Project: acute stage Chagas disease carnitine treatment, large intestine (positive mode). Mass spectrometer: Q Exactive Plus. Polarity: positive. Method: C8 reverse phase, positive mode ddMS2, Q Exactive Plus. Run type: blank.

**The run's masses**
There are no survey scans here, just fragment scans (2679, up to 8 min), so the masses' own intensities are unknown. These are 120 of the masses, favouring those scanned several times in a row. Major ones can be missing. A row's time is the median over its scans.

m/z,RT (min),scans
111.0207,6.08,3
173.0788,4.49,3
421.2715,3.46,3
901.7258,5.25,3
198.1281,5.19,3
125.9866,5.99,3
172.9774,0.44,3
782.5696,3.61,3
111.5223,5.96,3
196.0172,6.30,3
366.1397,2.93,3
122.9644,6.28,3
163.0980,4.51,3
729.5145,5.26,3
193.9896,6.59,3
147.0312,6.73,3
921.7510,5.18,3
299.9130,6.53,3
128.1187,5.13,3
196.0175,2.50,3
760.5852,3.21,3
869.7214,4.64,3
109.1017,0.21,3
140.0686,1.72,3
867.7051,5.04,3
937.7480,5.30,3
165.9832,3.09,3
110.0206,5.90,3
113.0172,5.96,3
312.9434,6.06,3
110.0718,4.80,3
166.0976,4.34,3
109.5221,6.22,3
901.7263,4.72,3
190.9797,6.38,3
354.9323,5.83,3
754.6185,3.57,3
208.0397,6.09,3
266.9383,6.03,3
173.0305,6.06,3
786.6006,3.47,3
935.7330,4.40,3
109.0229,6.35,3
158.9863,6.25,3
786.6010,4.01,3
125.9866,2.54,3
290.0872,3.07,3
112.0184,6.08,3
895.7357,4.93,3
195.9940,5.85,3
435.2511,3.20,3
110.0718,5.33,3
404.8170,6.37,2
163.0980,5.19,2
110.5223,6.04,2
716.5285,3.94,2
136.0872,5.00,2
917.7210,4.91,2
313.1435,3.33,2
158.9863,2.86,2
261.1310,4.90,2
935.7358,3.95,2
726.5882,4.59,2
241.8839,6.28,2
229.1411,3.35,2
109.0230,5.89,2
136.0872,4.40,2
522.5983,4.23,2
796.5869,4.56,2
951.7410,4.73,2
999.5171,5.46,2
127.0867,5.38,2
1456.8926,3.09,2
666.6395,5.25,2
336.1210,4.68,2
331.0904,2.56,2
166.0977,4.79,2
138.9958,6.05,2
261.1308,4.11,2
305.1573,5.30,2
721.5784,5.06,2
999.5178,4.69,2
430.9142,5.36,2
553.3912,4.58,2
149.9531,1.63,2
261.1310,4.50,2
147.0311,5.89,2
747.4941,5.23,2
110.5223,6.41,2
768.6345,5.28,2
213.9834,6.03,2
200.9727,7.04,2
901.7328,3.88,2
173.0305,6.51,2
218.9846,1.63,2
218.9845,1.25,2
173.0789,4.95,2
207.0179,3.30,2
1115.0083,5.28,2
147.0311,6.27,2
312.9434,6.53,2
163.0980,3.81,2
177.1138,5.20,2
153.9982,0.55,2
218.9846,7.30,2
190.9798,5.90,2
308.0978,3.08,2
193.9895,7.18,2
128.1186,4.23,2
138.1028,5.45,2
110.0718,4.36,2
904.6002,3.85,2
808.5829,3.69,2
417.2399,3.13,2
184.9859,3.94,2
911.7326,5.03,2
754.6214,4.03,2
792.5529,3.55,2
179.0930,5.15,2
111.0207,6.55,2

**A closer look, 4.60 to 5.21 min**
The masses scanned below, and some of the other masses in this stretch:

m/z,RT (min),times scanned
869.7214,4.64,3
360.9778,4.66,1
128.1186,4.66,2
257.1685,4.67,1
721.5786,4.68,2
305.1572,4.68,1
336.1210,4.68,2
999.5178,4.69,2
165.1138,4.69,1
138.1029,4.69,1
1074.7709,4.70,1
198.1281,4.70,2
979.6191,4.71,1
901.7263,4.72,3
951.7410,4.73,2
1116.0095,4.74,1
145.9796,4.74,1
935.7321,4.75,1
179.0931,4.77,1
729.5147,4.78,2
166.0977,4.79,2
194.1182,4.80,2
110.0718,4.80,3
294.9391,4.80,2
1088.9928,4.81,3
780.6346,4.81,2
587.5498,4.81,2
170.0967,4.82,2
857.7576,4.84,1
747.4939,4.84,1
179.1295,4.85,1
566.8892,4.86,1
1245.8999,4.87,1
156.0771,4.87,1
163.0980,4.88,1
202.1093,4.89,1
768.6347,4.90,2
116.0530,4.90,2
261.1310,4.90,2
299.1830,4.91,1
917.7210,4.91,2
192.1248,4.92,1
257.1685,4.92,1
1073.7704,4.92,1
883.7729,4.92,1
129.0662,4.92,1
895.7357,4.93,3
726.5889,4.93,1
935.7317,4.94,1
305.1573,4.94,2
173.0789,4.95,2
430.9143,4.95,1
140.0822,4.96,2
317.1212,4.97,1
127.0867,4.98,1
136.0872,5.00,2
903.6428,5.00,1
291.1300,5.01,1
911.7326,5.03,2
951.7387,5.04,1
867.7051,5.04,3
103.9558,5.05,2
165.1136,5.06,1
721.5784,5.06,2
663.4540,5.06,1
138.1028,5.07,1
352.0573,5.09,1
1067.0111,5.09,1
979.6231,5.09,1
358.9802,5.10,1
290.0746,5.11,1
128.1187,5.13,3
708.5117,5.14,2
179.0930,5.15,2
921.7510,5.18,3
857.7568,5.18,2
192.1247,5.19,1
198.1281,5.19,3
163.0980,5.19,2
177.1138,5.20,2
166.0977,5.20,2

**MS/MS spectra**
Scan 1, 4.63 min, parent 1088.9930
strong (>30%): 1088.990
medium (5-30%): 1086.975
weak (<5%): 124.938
Best ion formula, uncertain: C70H131NNaO5+. This ion alone may not settle the call.

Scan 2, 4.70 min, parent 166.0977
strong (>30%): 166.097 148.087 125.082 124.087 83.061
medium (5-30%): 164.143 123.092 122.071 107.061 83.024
Ion C8H12N3O+, likely [M+H]+ of C8H11N3O; structure open.
Chance of each structure for C8H11N3O [M+H]+: N-(2,5-dimethylpyrimidin-4-yl)acetamide, CC(=O)Nc1nc(C)ncc1C (in silico), p=0.09; CC(=O)Nc1cnc(C)nc1C (in silico), p=0.04; CC(=O)Nc1nc(C)cnc1C (in silico), p=0.04; not listed, p=0.83
Peak formulas, by exact mass: 83.024 C3H3N2O+; 83.061 C4H7N2+; 107.061 C6H7N2+; 122.071 C6H8N3+; 123.092 C7H11N2+; 124.087 C6H10N3+; 148.087 C8H10N3+; 166.097 precursor

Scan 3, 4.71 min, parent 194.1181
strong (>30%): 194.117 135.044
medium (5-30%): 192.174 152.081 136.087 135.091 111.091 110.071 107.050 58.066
Ion C11H16NO2+, likely [M+H]+ of C11H15NO2; structure open.
Peak formulas, by exact mass: 58.066 C3H8N+; 107.050 C7H7O+; 135.044 C8H7O2+; 194.117 precursor

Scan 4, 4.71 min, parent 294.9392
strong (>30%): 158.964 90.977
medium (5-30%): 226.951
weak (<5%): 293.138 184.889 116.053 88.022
Likely salt cluster ion.

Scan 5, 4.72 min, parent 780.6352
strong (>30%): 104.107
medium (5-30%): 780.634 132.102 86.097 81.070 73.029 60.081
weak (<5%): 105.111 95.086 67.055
Ion C46H86NO8+, likely [M]+ of C46H86NO8; structure open. Class: Glycerolipids. A better scan would help confirm this.
Peak formulas, by exact mass: 60.081 C3H10N+; 67.055 C5H7+; 73.029 C3H5O2+; 81.070 C6H9+; 86.097 C5H12N+; 104.107 C5H14NO+; 132.102 C6H14NO2+; 780.634 precursor

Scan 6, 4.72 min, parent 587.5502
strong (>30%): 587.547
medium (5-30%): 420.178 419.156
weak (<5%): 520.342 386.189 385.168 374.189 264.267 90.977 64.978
The ion is C36H72N2NaO2+. This ion alone may not settle the call.

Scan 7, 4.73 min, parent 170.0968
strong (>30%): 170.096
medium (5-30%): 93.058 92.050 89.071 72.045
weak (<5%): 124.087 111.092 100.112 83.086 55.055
The ion is C12H12N+.

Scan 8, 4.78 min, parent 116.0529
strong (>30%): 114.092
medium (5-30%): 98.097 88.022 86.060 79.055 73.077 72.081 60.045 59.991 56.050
Ion C5H10NS+, likely [M+H]+ of C5H9NS; structure open. Much of the strong signal is not assigned to this ion.

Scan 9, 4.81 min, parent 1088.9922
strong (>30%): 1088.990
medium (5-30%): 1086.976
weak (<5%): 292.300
The ion is C70H131NNaO5+. This ion alone may not settle the call.

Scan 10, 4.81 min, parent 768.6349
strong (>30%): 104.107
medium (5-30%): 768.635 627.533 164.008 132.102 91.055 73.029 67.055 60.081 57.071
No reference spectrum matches. Formula: undetermined. Small ions: 132.102 C6H14NO2+, 104.107 C5H14NO+, 91.055 C7H7+, 73.029 C3H5O2+, 67.055 C5H7+, 60.081 C3H10N+, 57.071 C4H9+. Often a marker: 104.107 (choline); isomers are possible.

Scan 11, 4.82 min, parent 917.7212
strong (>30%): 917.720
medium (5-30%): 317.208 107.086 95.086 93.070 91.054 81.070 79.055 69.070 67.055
Ion C57H98NaO7+, likely [M+Na]+ of C57H98O7; structure open.
Peak formulas, by exact mass: 67.055 C5H7+; 69.070 C5H9+; 79.055 C6H7+; 81.070 C6H9+; 91.054 C7H7+; 93.070 C7H9+; 95.086 C7H11+; 107.086 C8H11+; 917.720 precursor

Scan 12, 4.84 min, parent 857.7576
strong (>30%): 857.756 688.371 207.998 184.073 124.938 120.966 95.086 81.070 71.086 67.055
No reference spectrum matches. Formula: undetermined. Small ions: 95.086 C7H11+, 81.070 C6H9+, 71.086 C5H11+, 67.055 C5H7+.

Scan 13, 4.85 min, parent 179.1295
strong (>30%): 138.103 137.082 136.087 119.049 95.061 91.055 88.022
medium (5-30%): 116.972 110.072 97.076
The ion is C9H15N4+.
Peak formulas, by exact mass: 91.055 C7H7+; 95.061 C5H7N2+; 97.076 C5H9N2+; 110.072 C5H8N3+; 136.087 C7H10N3+; 137.082 C6H9N4+; 138.103 C7H12N3+

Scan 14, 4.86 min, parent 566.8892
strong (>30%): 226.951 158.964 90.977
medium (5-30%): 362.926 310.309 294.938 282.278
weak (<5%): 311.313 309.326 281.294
Likely salt cluster ion.

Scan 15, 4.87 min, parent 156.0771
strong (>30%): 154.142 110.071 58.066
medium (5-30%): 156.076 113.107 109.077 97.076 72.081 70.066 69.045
Tentatively histidine, NC(Cc1c[nH]cn1)C(=O)O (C6H9N3O2, [M+H]+).
Chance of each structure for C6H9N3O2 [M+H]+: histidine, NC(Cc1c[nH]cn1)C(=O)O, p=0.53; not listed, p=0.47
Peak formulas, by exact mass: 58.066 C3H8N+; 69.045 C3H5N2+; 70.066 C4H8N+; 72.081 C4H10N+; 97.076 C5H9N2+; 110.071 C5H8N3+; 156.076 precursor

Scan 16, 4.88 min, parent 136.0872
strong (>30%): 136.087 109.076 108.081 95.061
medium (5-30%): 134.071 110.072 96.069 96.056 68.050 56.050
The ion is C7H10N3+.
Peak formulas, by exact mass: 56.050 C3H6N+; 68.050 C4H6N+; 95.061 C5H7N2+; 96.056 C4H6N3+; 109.076 C6H9N2+; 110.072 C5H8N3+; 136.087 precursor

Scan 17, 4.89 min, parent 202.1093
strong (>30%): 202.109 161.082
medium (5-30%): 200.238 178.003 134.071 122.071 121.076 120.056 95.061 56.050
The ion is C10H12N5+. A better scan would help confirm this.
Peak formulas, by exact mass: 56.050 C3H6N+; 95.061 C5H7N2+; 120.056 C6H6N3+; 121.076 C7H9N2+; 122.071 C6H8N3+; 134.071 C7H8N3+; 161.082 C8H9N4+; 202.109 precursor

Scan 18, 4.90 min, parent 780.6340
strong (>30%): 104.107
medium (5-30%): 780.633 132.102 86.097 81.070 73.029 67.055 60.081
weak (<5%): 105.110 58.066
Ion C46H86NO8+, likely [M]+ of C46H86NO8; structure open. A better scan would help confirm this.
Peak formulas, by exact mass: 58.066 C3H8N+; 60.081 C3H10N+; 67.055 C5H7+; 73.029 C3H5O2+; 81.070 C6H9+; 86.097 C5H12N+; 104.107 C5H14NO+; 132.102 C6H14NO2+; 780.633 precursor

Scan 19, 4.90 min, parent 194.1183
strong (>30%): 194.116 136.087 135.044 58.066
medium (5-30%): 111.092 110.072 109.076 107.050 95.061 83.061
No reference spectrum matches. Formula: undetermined. Neutral losses: C3H9N to 135.044. Small ions: 107.050 C7H7O+, 58.066 C3H8N+.

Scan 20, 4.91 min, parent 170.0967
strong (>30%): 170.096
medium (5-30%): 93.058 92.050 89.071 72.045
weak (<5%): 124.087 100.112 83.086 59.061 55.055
The ion is C12H12N+. Class: Benzene and substituted derivatives.
Peak formulas, by exact mass: 55.055 C4H7+; 92.050 C6H6N+; 93.058 C6H7N+•; 170.096 precursor

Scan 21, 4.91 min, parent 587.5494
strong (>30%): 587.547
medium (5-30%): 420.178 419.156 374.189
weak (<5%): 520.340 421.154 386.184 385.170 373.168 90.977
Best ion formula, uncertain: C36H72N2NaO2+. This ion alone may not settle the call.

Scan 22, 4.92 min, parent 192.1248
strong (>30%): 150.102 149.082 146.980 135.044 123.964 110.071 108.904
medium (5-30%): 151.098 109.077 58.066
Best ion formula, uncertain: C9H14N5+. A better scan would help confirm this.
Peak formulas, by exact mass: 58.066 C3H8N+; 109.077 C6H9N2+; 110.071 C5H8N3+; 149.082 C7H9N4+; 150.102 C8H12N3+; 151.098 C7H11N4+

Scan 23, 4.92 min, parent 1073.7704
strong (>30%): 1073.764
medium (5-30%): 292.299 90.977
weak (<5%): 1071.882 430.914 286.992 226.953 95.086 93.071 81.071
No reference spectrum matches. Formula: undetermined. Small ions: 95.086 C7H11+, 93.071 C7H9+, 81.071 C6H9+.

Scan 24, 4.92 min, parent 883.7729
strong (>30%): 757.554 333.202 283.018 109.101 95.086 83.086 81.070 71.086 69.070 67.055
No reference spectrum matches. Formula: undetermined. Small ions: 109.101 C8H13+, 95.086 C7H11+, 83.086 C6H11+, 81.070 C6H9+, 71.086 C5H11+, 69.070 C5H9+, 67.055 C5H7+.

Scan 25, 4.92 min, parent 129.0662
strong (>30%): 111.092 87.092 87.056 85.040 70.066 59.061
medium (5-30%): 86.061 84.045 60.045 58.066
Best ion formula, uncertain: C5H9N2O2+.
Peak formulas, by exact mass: 58.066 C3H8N+; 59.061 C2H7N2+; 60.045 C2H6NO+; 70.066 C4H8N+; 84.045 C4H6NO+; 85.040 C3H5N2O+; 86.061 C4H8NO+; 87.056 C3H7N2O+

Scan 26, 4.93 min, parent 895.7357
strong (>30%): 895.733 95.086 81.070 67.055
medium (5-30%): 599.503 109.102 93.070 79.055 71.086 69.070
Appears at about the same time as scan 11, and together they fit one molecule, C57H98O7, as [M+Na]+ there and [M+H]+ here. Without that clue: Best ion formula, uncertain: C55H100NaO7+.
Peak formulas, by exact mass: 67.055 C5H7+; 69.070 C5H9+; 71.086 C5H11+; 79.055 C6H7+; 81.070 C6H9+; 93.070 C7H9+; 95.086 C7H11+; 109.102 C8H13+; 895.733 precursor

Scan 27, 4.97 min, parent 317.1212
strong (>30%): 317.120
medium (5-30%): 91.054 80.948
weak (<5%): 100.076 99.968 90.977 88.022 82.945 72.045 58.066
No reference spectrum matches. Formula: undetermined. Small ions: 100.076 C5H10NO+, 91.054 C7H7+, 72.045 C3H6NO+, 58.066 C3H8N+. Often a marker: 91.054 (benzyl or tropylium); isomers are possible.

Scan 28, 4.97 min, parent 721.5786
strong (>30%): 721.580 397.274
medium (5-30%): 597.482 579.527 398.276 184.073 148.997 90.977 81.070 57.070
Best ion formula, uncertain: C42H82NaO5S+. This ion alone may not settle the call.
Peak formulas, by exact mass: 57.070 C4H9+; 81.070 C6H9+; 397.274 C21H42NaO3S+; 721.580 precursor

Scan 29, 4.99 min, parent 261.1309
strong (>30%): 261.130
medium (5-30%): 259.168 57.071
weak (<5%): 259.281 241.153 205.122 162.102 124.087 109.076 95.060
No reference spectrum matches. Formula: undetermined. Small ions: 124.087 C6H10N3+, 109.076 C6H9N2+, 95.060 C5H7N2+, 57.071 C4H9+.

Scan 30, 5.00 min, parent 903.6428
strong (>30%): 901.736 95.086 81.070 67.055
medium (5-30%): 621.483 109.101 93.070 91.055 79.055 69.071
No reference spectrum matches. Formula: undetermined. Small ions: 109.101 C8H13+, 95.086 C7H11+, 93.070 C7H9+, 91.055 C7H7+, 81.070 C6H9+, 79.055 C6H7+, 69.071 C5H9+, 67.055 C5H7+. Often a marker: 91.055 (benzyl or tropylium); isomers are possible.

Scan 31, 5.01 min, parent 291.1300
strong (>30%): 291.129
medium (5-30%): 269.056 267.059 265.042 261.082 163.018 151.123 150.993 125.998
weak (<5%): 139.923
The ion is C20H20P+.

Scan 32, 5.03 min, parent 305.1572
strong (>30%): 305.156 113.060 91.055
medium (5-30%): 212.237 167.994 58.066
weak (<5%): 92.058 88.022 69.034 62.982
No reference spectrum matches. Formula: undetermined. Small ions: 113.060 C6H9O2+, 91.055 C7H7+, 69.034 C4H5O+, 58.066 C3H8N+. Often a marker: 91.055 (benzyl or tropylium); isomers are possible.

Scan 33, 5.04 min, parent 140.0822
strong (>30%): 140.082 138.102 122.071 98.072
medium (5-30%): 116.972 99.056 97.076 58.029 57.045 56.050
Ion C6H10N3O+, likely [M+H]+ of C6H9N3O; structure open.
Peak formulas, by exact mass: 56.050 C3H6N+; 57.045 C2H5N2+; 58.029 C2H4NO+; 97.076 C5H9N2+; 98.072 C4H8N3+; 99.056 C4H7N2O+; 122.071 C6H8N3+; 140.082 precursor

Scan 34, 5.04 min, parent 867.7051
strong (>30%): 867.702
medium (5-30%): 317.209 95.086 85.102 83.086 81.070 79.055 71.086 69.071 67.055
Best ion formula, uncertain: C53H96NaO7+.
Peak formulas, by exact mass: 67.055 C5H7+; 69.071 C5H9+; 71.086 C5H11+; 79.055 C6H7+; 81.070 C6H9+; 83.086 C6H11+; 85.102 C6H13+; 95.086 C7H11+; 317.209 C18H30NaO3+; 867.702 precursor

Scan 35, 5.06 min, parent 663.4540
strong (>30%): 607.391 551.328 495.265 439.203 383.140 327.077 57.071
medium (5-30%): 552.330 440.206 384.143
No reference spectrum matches. Formula: undetermined. Neutral losses: C4H8 to 607.391. Small ions: 57.071 C4H9+.

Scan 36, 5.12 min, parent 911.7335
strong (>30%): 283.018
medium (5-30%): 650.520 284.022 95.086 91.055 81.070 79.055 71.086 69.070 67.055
Best ion formula, uncertain: C55H100NaO8+. A better scan would help confirm this.

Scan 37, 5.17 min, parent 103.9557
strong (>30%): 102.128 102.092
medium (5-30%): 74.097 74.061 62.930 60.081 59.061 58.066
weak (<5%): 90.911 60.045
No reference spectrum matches. Formula: undetermined.

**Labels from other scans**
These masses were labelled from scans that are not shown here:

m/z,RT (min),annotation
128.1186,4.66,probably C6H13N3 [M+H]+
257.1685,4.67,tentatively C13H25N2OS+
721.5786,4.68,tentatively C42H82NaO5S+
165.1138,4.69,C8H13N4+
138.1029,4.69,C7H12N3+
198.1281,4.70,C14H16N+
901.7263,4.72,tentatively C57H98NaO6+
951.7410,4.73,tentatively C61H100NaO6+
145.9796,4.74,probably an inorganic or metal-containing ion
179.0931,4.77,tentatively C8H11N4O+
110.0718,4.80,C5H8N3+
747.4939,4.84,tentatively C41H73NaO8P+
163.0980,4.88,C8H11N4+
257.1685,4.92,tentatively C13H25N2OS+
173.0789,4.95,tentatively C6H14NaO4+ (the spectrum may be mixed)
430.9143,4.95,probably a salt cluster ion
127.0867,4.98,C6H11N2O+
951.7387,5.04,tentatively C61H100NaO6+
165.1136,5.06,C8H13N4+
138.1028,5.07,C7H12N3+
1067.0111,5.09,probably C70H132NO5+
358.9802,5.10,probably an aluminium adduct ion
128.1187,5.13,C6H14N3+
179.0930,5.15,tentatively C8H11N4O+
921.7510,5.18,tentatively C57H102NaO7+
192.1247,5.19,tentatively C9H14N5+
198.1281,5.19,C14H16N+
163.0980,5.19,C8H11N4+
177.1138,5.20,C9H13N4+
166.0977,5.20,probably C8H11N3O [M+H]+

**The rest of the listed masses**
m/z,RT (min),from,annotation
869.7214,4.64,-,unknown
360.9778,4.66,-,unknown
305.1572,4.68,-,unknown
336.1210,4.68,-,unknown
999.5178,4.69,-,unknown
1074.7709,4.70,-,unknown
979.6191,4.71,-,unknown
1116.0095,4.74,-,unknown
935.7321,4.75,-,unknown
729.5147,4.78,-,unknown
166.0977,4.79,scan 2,probably C8H11N3O [M+H]+
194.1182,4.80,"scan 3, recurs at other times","probably C11H15NO2 [M+H]+ (perhaps background, or a peak's tail)"
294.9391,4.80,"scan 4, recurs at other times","probably a salt cluster ion (perhaps background, or a peak's tail)"
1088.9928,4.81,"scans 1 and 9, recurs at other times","tentatively C70H131NNaO5+ (perhaps background, or a peak's tail)"
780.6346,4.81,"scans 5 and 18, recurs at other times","probably C46H86NO8 [M]+ (perhaps background, or a peak's tail)"
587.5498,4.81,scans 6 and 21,probably C36H72N2NaO2+
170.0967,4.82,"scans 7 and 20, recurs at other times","probably C12H12N+ (perhaps background, or a peak's tail)"
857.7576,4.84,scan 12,unknown
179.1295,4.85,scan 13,C9H15N4+
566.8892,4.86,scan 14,probably a salt cluster ion
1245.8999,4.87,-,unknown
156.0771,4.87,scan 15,"tentatively histidine, C6H9N3O2 [M+H]+"
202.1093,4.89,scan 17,probably C10H12N5+
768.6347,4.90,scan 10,unknown
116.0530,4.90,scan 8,probably C5H9NS [M+H]+ (the spectrum may be mixed)
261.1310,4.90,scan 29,unknown
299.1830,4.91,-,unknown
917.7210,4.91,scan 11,probably C57H98O7 [M+Na]+
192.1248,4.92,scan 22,tentatively C9H14N5+
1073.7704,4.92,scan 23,unknown
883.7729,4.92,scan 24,unknown
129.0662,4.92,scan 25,tentatively C5H9N2O2+
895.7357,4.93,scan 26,tentatively C55H100NaO7+
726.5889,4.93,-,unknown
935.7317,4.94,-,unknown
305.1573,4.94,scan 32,unknown
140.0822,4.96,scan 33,probably C6H9N3O [M+H]+
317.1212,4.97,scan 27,unknown
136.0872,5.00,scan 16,C7H10N3+
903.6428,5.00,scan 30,unknown
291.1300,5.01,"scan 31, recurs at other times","probably C20H20P+ (perhaps background, or a peak's tail)"
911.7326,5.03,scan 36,tentatively C55H100NaO8+
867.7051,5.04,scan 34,tentatively C53H96NaO7+
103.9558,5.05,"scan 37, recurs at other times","unknown (perhaps background, or a peak's tail)"
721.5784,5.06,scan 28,tentatively C42H82NaO5S+
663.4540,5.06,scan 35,unknown
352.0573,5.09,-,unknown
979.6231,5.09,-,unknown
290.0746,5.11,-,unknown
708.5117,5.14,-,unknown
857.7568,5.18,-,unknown